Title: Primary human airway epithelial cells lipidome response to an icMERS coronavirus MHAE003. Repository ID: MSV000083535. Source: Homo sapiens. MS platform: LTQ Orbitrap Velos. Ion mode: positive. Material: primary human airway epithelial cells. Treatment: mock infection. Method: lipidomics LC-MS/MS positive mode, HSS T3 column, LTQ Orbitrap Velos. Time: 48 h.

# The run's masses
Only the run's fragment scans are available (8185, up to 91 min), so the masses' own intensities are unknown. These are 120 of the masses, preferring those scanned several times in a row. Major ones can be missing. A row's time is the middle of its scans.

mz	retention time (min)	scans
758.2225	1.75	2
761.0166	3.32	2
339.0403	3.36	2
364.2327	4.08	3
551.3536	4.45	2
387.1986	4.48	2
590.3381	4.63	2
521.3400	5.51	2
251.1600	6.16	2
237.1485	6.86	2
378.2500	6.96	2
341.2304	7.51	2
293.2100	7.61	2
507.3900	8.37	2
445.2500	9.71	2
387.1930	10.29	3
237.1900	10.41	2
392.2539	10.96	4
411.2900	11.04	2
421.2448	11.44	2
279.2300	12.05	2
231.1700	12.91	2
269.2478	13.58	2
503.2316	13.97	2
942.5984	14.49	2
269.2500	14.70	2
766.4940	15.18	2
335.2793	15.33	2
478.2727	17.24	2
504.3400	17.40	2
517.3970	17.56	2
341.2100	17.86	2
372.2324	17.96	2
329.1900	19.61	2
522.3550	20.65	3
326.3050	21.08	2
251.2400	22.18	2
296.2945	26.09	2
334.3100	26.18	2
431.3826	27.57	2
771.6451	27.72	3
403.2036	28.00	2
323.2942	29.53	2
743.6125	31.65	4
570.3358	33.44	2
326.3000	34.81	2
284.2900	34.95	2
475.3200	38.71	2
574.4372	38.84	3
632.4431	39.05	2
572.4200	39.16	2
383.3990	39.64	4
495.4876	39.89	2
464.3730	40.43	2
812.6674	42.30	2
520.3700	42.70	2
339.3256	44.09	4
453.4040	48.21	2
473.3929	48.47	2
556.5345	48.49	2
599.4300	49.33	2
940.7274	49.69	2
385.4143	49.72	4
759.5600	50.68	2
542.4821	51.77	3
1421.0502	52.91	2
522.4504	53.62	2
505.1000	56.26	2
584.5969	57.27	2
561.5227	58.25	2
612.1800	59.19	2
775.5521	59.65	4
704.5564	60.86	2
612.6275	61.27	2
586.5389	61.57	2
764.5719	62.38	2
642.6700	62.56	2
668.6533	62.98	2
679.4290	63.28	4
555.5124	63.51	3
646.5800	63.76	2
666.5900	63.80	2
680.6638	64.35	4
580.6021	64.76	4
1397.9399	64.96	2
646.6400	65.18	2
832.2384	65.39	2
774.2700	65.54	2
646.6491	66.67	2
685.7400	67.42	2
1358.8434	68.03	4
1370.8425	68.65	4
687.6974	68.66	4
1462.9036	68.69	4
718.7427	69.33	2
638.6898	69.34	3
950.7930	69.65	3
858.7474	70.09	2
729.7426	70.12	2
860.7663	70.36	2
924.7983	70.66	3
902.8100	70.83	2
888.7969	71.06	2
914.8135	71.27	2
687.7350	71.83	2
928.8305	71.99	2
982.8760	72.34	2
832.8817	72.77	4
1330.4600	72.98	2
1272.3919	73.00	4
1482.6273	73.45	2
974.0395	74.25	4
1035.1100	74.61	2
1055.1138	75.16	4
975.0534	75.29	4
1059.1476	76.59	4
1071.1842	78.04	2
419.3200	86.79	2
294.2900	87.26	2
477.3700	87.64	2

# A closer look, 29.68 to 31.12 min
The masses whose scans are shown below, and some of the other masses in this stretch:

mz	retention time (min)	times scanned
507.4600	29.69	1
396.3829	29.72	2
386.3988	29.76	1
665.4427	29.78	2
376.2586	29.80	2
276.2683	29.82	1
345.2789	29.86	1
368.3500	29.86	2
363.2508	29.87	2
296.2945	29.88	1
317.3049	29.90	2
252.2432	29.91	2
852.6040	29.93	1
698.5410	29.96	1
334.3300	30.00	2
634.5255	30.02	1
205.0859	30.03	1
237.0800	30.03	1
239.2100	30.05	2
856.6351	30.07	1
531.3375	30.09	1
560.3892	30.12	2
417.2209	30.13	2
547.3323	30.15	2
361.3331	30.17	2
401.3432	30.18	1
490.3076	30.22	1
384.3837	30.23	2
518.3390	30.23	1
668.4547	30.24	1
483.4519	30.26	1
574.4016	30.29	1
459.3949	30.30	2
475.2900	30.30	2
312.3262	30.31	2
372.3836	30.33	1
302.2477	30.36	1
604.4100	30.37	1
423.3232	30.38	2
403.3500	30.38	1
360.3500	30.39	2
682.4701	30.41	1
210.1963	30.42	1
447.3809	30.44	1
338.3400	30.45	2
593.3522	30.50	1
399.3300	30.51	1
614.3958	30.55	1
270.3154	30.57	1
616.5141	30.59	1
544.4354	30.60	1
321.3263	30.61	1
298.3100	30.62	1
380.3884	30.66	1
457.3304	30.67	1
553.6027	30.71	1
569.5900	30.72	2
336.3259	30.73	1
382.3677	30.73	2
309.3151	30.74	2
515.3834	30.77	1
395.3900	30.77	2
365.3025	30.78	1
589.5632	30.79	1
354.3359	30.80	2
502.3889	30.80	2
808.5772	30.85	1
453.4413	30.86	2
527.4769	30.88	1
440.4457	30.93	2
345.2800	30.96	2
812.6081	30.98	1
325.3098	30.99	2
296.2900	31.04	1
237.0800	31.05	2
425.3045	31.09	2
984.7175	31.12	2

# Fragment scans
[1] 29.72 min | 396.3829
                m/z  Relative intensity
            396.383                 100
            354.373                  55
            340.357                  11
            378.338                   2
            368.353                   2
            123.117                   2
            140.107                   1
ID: Ion formula C25H50NO2+; adduct and structure open.
Fragment ions: 396.383: C25H50NO2+ precursor; 354.373: C23H48NO+ (loss of C2H2O); 340.357: C22H46NO+ (loss of C3H4O)

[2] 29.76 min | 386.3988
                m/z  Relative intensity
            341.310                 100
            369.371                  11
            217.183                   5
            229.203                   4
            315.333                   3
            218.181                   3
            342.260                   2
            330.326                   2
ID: Ion formula C24H52NO2+; adduct and structure open. Much of the strong signal is not assigned to this ion.

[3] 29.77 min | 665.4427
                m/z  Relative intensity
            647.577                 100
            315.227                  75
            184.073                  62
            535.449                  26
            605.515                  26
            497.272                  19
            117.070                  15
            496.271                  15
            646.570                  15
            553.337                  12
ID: By mass alone: 117.070 C9H9+. No formula scored well. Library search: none.

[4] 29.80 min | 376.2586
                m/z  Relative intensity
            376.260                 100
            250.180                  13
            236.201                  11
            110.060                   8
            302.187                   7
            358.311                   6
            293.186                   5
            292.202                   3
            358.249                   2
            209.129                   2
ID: Best ion formula, uncertain: C21H34N3O3+. The call may need more than this one scan.
Fragment ions: 376.260: C21H34N3O3+ precursor; 358.249: C21H32N3O2+ (loss of H2O); 302.187: C17H24N3O2+ (loss of C4H10O); 293.186: C16H25N2O3+ (loss of C5H9N); 292.202: C16H26N3O2+ (loss of C5H8O); 250.180: C15H24NO2+; 236.201: C15H26NO+; 209.129: C11H17N2O2+; 110.060: C6H8NO+
Chance of each structure for C21H33N3O3 [M+H]+: CC(C)(C)C(=O)Nc1cc(NC(=O)C(C)(C)C)cc(NC(=O)C(C)(C)C)c1: 0.31; N-[3,5-bis(2-methylbutanoylamino)phenyl]-2-methylbutanamide, CCC(C)C(=O)Nc1cc(NC(=O)C(C)CC)cc(NC(=O)C(C)CC)c1: 0.07; not listed: 0.62

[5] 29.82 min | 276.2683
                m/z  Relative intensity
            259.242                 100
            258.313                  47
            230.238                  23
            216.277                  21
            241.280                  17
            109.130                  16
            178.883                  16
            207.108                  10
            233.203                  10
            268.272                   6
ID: Ion formula C19H34N+; adduct and structure open. Much of the strong signal is not assigned to this ion.

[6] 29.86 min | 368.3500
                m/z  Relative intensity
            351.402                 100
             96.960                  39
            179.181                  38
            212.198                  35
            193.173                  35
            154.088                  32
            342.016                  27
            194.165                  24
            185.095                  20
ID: Best ion formula, uncertain: C23H46NO2+. This scan alone may not settle the call. Much of the strong signal is not assigned to this ion.

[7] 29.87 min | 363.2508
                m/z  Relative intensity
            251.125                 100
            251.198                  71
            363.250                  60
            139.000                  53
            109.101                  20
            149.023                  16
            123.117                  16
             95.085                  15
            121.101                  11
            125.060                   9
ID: [M+Na]+ of C20H36O4, probably Bis(2-ethylhexyl), CCCCC(CC)COC(=O)C=CC(=O)OCC(CC)CCCC. Class: Fatty Acyls.
Fragment ions: 363.250: C20H36NaO4+ precursor; 251.198: C14H28NaO2+; 251.125: C12H20NaO4+; 139.000: C4H4NaO4+; 125.060: C7H9O2+; 123.117: C9H15+; 121.101: C9H13+; 109.101: C8H13+; 95.085: C7H11+
Chance of each structure for C20H36O4 [M+Na]+: Bis(2-ethylhexyl), CCCCC(CC)COC(=O)C=CC(=O)OCC(CC)CCCC: 0.71; 2-Butenedioic acid (2Z)-, dioctyl ester, CCCCCCCCOC(=O)C=CC(=O)OCCCCCCCC: 0.07; bis(6-methylheptyl) (Z)-but-2-enedioate, CC(C)CCCCCOC(=O)C=CC(=O)OCCCCCC(C)C: 0.03; not listed: 0.19

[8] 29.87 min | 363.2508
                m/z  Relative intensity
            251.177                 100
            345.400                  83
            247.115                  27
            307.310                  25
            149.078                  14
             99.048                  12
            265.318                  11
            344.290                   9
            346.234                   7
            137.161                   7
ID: Ion formula C20H36NaO4+; adduct and structure open. This scan alone may not settle the call.

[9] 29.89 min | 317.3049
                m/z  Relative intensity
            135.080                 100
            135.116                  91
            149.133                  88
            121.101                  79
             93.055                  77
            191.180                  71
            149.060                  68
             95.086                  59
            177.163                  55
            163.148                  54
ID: Best ion formula, uncertain: C19H41O3+. This scan alone may not settle the call.

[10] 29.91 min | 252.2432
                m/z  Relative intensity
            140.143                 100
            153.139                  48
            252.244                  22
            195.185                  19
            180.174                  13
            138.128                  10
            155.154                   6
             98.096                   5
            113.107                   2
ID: Likely formula C15H29N3 ([M+H]+, ion C15H30N3+).
Fragment ions: 252.244: C15H30N3+ precursor; 195.185: C12H23N2+ (loss of C3H7N); 180.174: C12H22N+ (loss of C3H8N2); 155.154: C9H19N2+ (loss of C6H11N); 153.139: C9H17N2+ (loss of C6H13N); 140.143: C9H18N+; 138.128: C9H16N+; 98.096: C6H12N+

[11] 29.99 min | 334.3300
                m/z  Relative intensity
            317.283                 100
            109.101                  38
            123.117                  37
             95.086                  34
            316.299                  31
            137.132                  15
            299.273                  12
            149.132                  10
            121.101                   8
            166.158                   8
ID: By mass alone: 123.117 C9H15+, 121.101 C9H13+, 109.101 C8H13+, 95.086 C7H11+. No formula scored well. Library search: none.

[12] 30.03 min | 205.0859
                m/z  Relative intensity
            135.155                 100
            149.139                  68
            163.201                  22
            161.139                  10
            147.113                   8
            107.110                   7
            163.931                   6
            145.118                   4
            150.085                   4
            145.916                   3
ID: Best ion formula, uncertain: C12H13O3+. This scan alone may not settle the call. Much of the strong signal is not assigned to this ion.

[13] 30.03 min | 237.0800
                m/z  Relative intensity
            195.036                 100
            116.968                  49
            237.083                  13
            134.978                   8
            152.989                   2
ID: Likely inorganic or metal-containing ion.

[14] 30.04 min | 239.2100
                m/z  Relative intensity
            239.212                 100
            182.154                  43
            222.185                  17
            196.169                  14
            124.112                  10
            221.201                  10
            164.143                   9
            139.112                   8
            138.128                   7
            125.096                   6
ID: Ion formula C14H27N2O+; adduct and structure open.
Fragment ions: 239.212: C14H27N2O+ precursor; 222.185: C14H24NO+ (loss of NH3); 221.201: C14H25N2+ (loss of H2O); 196.169: C12H22NO+ (loss of C2H5N); 182.154: C11H20NO+ (loss of C3H7N); 164.143: C11H18N+ (loss of C3H9NO); 139.112: C9H15O+; 138.128: C9H16N+; 125.096: C8H13O+; 124.112: C8H14N+

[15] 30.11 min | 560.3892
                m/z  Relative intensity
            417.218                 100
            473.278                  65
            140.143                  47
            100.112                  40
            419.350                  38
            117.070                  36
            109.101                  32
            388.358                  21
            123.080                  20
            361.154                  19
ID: By mass alone: 140.143 C9H18N+, 117.070 C9H9+, 109.101 C8H13+, 100.112 C6H14N+. No formula scored well. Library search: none.

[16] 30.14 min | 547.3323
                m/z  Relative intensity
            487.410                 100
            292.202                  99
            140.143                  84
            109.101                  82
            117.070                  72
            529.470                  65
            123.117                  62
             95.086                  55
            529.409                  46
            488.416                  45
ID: Best ion formula, uncertain: C24H51O13+.
Fragment ions: 292.202: C18H28O3+•; 123.117: C9H15+; 117.070: C9H9+; 109.101: C8H13+; 95.086: C7H11+
Chance of each structure for C24H50O13 [M+H]+: 24-hydroperoxyperoxyperoxyperoxyperoxyperoxytetracosan-1-ol, OCCCCCCCCCCCCCCCCCCCCCCCCOOOOOOOOOOOO: 0.31; not listed: 0.69

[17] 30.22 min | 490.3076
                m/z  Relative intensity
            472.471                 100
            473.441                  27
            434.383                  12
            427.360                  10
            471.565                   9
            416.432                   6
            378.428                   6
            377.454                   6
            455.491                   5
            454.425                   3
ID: Best ion formula, uncertain: C28H45NO4P+. Another ion of the same compound would help confirm this. Much of the strong signal is not assigned to this ion.

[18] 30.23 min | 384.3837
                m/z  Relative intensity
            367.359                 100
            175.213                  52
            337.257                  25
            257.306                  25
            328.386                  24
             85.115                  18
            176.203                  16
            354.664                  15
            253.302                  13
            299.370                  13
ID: Best ion formula, uncertain: C24H50NO2+.

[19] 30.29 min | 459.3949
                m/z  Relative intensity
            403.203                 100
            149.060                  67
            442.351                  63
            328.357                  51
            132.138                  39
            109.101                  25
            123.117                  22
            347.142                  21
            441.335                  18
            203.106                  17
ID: By mass alone: 132.138 C7H18NO+, 123.117 C9H15+, 109.101 C8H13+. No formula scored well. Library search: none.

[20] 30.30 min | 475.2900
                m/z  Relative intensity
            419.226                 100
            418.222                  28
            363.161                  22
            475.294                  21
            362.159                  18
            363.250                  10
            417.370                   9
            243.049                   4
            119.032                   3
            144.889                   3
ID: Tentative formulas, best first: C24H43O9+ 0.23. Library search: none.

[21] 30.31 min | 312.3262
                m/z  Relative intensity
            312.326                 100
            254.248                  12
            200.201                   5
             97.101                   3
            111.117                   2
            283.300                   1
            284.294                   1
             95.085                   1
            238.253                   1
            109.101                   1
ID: Likely formula C20H41NO ([M+H]+, ion C20H42NO+).
Fragment ions: 312.326: C20H42NO+ precursor; 284.294: C18H38NO+ (loss of C2H4); 283.300: C19H39O+ (loss of CH3N); 254.248: C16H32NO+ (loss of C4H10); 238.253: C16H32N+ (loss of C4H10O); 200.201: C12H26NO+; 111.117: C8H15+; 109.101: C8H13+; 97.101: C7H13+; 95.085: C7H11+

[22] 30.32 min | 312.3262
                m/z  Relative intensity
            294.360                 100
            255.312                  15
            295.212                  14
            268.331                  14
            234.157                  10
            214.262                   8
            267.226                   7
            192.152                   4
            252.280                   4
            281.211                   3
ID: Ion formula C20H42NO+; adduct and structure open. This scan alone may not settle the call. Much of the strong signal is not assigned to this ion.

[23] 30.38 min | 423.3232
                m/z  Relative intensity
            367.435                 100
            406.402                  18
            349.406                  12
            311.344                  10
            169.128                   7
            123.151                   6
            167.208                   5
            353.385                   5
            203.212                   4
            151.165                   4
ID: Best ion formula, uncertain: C27H44NaO2+. Another ion of the same compound would help confirm this. Much of the strong signal is not assigned to this ion.

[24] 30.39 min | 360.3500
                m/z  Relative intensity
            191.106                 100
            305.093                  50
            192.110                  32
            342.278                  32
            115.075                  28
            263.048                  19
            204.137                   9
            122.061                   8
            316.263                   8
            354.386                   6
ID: By mass alone: 122.061 C7H8NO+. No formula scored well. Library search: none.

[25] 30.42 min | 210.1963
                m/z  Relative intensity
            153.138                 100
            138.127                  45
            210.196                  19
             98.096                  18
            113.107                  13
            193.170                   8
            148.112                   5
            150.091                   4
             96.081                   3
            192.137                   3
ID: Ion formula C12H24N3+; adduct and structure open.
Fragment ions: 210.196: C12H24N3+ precursor; 193.170: C12H21N2+ (loss of NH3); 153.138: C9H17N2+ (loss of C3H7N); 138.127: C9H16N+ (loss of C3H8N2); 113.107: C6H13N2+ (loss of C6H11N); 98.096: C6H12N+

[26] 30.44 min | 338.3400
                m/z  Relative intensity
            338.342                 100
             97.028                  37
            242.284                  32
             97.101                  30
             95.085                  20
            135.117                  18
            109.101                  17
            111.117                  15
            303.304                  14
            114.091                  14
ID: Best ion formula, uncertain: C22H44NO+.
Fragment ions: 338.342: C22H44NO+ precursor; 303.304: C22H39+ (loss of H2O + NH3); 242.284: C16H36N+ (loss of C6H8O); 135.117: C10H15+; 114.091: C6H12NO+; 111.117: C8H15+; 109.101: C8H13+; 97.101: C7H13+; 95.085: C7H11+

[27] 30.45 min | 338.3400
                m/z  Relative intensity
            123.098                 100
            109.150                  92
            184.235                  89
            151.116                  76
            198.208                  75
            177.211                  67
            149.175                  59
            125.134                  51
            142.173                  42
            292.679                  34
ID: Best ion formula, uncertain: C22H44NO+. This scan alone may not settle the call. Much of the strong signal is not assigned to this ion.

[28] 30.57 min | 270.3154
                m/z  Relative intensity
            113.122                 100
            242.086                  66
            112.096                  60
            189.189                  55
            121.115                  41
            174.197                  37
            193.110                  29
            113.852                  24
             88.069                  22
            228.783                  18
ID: Ion formula C18H40N+; adduct and structure open. Much of the strong signal is not assigned to this ion.

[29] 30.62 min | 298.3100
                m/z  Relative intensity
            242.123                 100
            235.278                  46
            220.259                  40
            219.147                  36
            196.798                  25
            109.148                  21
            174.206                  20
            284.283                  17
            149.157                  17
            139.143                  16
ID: Ion formula C19H40NO+; adduct and structure open. Much of the strong signal is not assigned to this ion.

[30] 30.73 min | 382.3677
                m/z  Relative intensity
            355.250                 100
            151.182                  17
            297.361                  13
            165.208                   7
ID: Best ion formula, uncertain: C24H48NO2+. Much of the strong signal is not assigned to this ion.

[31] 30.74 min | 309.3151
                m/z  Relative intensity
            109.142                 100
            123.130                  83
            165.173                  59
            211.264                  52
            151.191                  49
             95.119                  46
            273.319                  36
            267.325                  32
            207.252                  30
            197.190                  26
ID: Ion formula C21H41O+; adduct and structure open. This scan alone may not settle the call. Much of the strong signal is not assigned to this ion.

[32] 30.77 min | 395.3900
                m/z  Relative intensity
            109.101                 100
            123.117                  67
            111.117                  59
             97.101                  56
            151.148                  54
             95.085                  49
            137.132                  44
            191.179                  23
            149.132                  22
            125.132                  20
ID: Likely formula C26H50O2 ([M+H]+, ion C26H51O2+).
Fragment ions: 191.179: C14H23+; 151.148: C11H19+; 149.132: C11H17+; 137.132: C10H17+; 125.132: C9H17+; 123.117: C9H15+; 111.117: C8H15+; 109.101: C8H13+; 97.101: C7H13+; 95.085: C7H11+

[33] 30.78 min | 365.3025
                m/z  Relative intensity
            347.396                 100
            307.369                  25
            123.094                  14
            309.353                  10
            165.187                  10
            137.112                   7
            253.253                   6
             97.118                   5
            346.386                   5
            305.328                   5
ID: Best ion formula, uncertain: C23H41O3+. This scan alone may not settle the call. Much of the strong signal is not assigned to this ion.

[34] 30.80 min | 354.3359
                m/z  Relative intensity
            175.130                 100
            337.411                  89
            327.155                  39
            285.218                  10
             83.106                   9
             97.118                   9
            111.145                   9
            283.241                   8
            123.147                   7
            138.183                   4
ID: Best ion formula, uncertain: C22H44NO2+. Much of the strong signal is not assigned to this ion.

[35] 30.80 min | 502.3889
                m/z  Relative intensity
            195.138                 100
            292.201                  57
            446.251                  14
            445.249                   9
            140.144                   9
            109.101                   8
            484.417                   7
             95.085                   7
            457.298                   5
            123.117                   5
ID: Tentative formulas, best first: C31H52NO4+ 0.63. Assuming C31H52NO4+: assigned ions: 195.138 C12H19O2+, 140.144 C9H18N+, 123.117 C9H15+, 109.101 C8H13+, 95.085 C7H11+. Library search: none.

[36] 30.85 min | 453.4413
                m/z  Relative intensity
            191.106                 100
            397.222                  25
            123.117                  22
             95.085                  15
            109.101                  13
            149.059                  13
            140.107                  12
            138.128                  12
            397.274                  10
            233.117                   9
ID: By mass alone: 138.128 C9H16N+, 123.117 C9H15+, 109.101 C8H13+, 95.085 C7H11+. Tentative formulas, best first: C28H57N2O2+ 0.24. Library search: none.

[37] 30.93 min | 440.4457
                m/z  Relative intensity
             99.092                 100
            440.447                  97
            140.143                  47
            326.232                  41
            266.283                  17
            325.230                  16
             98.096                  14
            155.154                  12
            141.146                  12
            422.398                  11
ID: Best ion formula, uncertain: C28H58NO2+. This scan alone may not settle the call.

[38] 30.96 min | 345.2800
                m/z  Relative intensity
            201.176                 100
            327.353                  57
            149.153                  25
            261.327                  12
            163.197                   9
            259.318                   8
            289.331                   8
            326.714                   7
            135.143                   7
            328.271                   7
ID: Ion formula C23H37O2+; adduct and structure open. This scan alone may not settle the call. Much of the strong signal is not assigned to this ion.

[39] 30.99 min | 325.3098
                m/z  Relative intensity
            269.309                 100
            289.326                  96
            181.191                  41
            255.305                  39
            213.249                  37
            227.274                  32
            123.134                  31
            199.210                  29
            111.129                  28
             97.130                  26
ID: Best ion formula, uncertain: C21H41O2+. This scan alone may not settle the call. Much of the strong signal is not assigned to this ion.

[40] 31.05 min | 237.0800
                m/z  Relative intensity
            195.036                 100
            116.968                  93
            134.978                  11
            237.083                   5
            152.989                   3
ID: Likely inorganic or metal-containing ion.

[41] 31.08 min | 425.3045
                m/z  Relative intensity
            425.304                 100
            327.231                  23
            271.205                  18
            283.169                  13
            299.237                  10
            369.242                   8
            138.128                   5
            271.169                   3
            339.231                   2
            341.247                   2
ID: Losses from the precursor: C4H8 to 369.242. By mass alone: 138.128 C9H16N+. No formula scored well. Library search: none.

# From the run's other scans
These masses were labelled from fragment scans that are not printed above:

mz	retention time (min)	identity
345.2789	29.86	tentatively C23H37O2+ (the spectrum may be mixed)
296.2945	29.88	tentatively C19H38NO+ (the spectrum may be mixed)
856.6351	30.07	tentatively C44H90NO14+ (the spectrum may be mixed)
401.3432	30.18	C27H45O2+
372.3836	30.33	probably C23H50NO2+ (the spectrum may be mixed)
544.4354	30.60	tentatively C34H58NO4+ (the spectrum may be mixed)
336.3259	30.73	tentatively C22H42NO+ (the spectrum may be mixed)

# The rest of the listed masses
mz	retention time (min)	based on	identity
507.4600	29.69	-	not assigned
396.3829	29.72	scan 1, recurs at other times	C25H50NO2+ (perhaps background, or a peak's tail)
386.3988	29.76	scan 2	probably C24H52NO2+ (the spectrum may be mixed)
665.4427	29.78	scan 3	not assigned
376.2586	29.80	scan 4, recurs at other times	tentatively C21H34N3O3+ (perhaps background, or a peak's tail)
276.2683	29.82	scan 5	probably C19H34N+ (the spectrum may be mixed)
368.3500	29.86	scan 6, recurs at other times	tentatively C23H46NO2+ (the spectrum may be mixed) (perhaps background, or a peak's tail)
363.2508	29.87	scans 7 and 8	likely Bis(2-ethylhexyl), C20H36O4 [M+Na]+, usually a lab contaminant
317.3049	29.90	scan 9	tentatively C19H41O3+
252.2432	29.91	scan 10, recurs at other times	probably C15H29N3 [M+H]+ (perhaps background, or a peak's tail)
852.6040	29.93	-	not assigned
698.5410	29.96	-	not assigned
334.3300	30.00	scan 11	not assigned
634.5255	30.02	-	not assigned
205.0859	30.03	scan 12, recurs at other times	tentatively C12H13O3+ (the spectrum may be mixed) (perhaps background, or a peak's tail)
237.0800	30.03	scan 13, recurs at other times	probably an inorganic or metal-containing ion (perhaps background, or a peak's tail)
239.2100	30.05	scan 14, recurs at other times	C14H27N2O+ (perhaps background, or a peak's tail)
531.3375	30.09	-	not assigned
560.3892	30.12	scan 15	not assigned
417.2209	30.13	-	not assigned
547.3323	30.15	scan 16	tentatively C24H51O13+
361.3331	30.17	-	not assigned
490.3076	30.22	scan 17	tentatively C28H45NO4P+ (the spectrum may be mixed)
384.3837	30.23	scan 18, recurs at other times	tentatively C24H50NO2+ (perhaps background, or a peak's tail)
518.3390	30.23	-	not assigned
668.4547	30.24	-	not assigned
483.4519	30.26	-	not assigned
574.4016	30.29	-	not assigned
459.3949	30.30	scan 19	not assigned
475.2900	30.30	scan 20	not assigned
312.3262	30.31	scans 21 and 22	probably C20H41NO [M+H]+
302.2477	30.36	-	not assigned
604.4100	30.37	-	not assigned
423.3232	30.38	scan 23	tentatively C27H44NaO2+ (the spectrum may be mixed)
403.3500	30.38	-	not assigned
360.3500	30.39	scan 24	not assigned
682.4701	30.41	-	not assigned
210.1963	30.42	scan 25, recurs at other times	C12H24N3+ (perhaps background, or a peak's tail)
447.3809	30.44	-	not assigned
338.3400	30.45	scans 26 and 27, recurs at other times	tentatively C22H44NO+ (perhaps background, or a peak's tail)
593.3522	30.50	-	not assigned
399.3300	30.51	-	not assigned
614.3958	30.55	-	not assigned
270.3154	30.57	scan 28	probably C18H40N+ (the spectrum may be mixed)
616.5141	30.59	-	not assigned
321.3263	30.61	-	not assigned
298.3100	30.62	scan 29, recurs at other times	probably C19H40NO+ (the spectrum may be mixed) (perhaps background, or a peak's tail)
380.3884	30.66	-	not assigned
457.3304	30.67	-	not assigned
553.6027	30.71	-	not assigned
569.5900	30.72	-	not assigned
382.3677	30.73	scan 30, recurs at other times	tentatively C24H48NO2+ (the spectrum may be mixed) (perhaps background, or a peak's tail)
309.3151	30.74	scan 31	probably C21H41O+ (the spectrum may be mixed)
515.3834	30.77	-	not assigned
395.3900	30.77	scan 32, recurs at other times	probably C26H50O2 [M+H]+ (perhaps background, or a peak's tail)
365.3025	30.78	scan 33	tentatively C23H41O3+ (the spectrum may be mixed)
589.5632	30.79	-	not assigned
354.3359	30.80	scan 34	tentatively C22H44NO2+ (the spectrum may be mixed)
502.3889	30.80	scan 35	not assigned
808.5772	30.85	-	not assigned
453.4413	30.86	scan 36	not assigned
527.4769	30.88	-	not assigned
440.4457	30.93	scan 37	tentatively C28H58NO2+
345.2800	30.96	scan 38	probably C23H37O2+ (the spectrum may be mixed)
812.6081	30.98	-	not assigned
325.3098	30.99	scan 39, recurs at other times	tentatively C21H41O2+ (the spectrum may be mixed) (perhaps background, or a peak's tail)
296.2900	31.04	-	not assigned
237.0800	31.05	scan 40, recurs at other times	probably an inorganic or metal-containing ion (perhaps background, or a peak's tail)
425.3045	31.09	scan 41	not assigned
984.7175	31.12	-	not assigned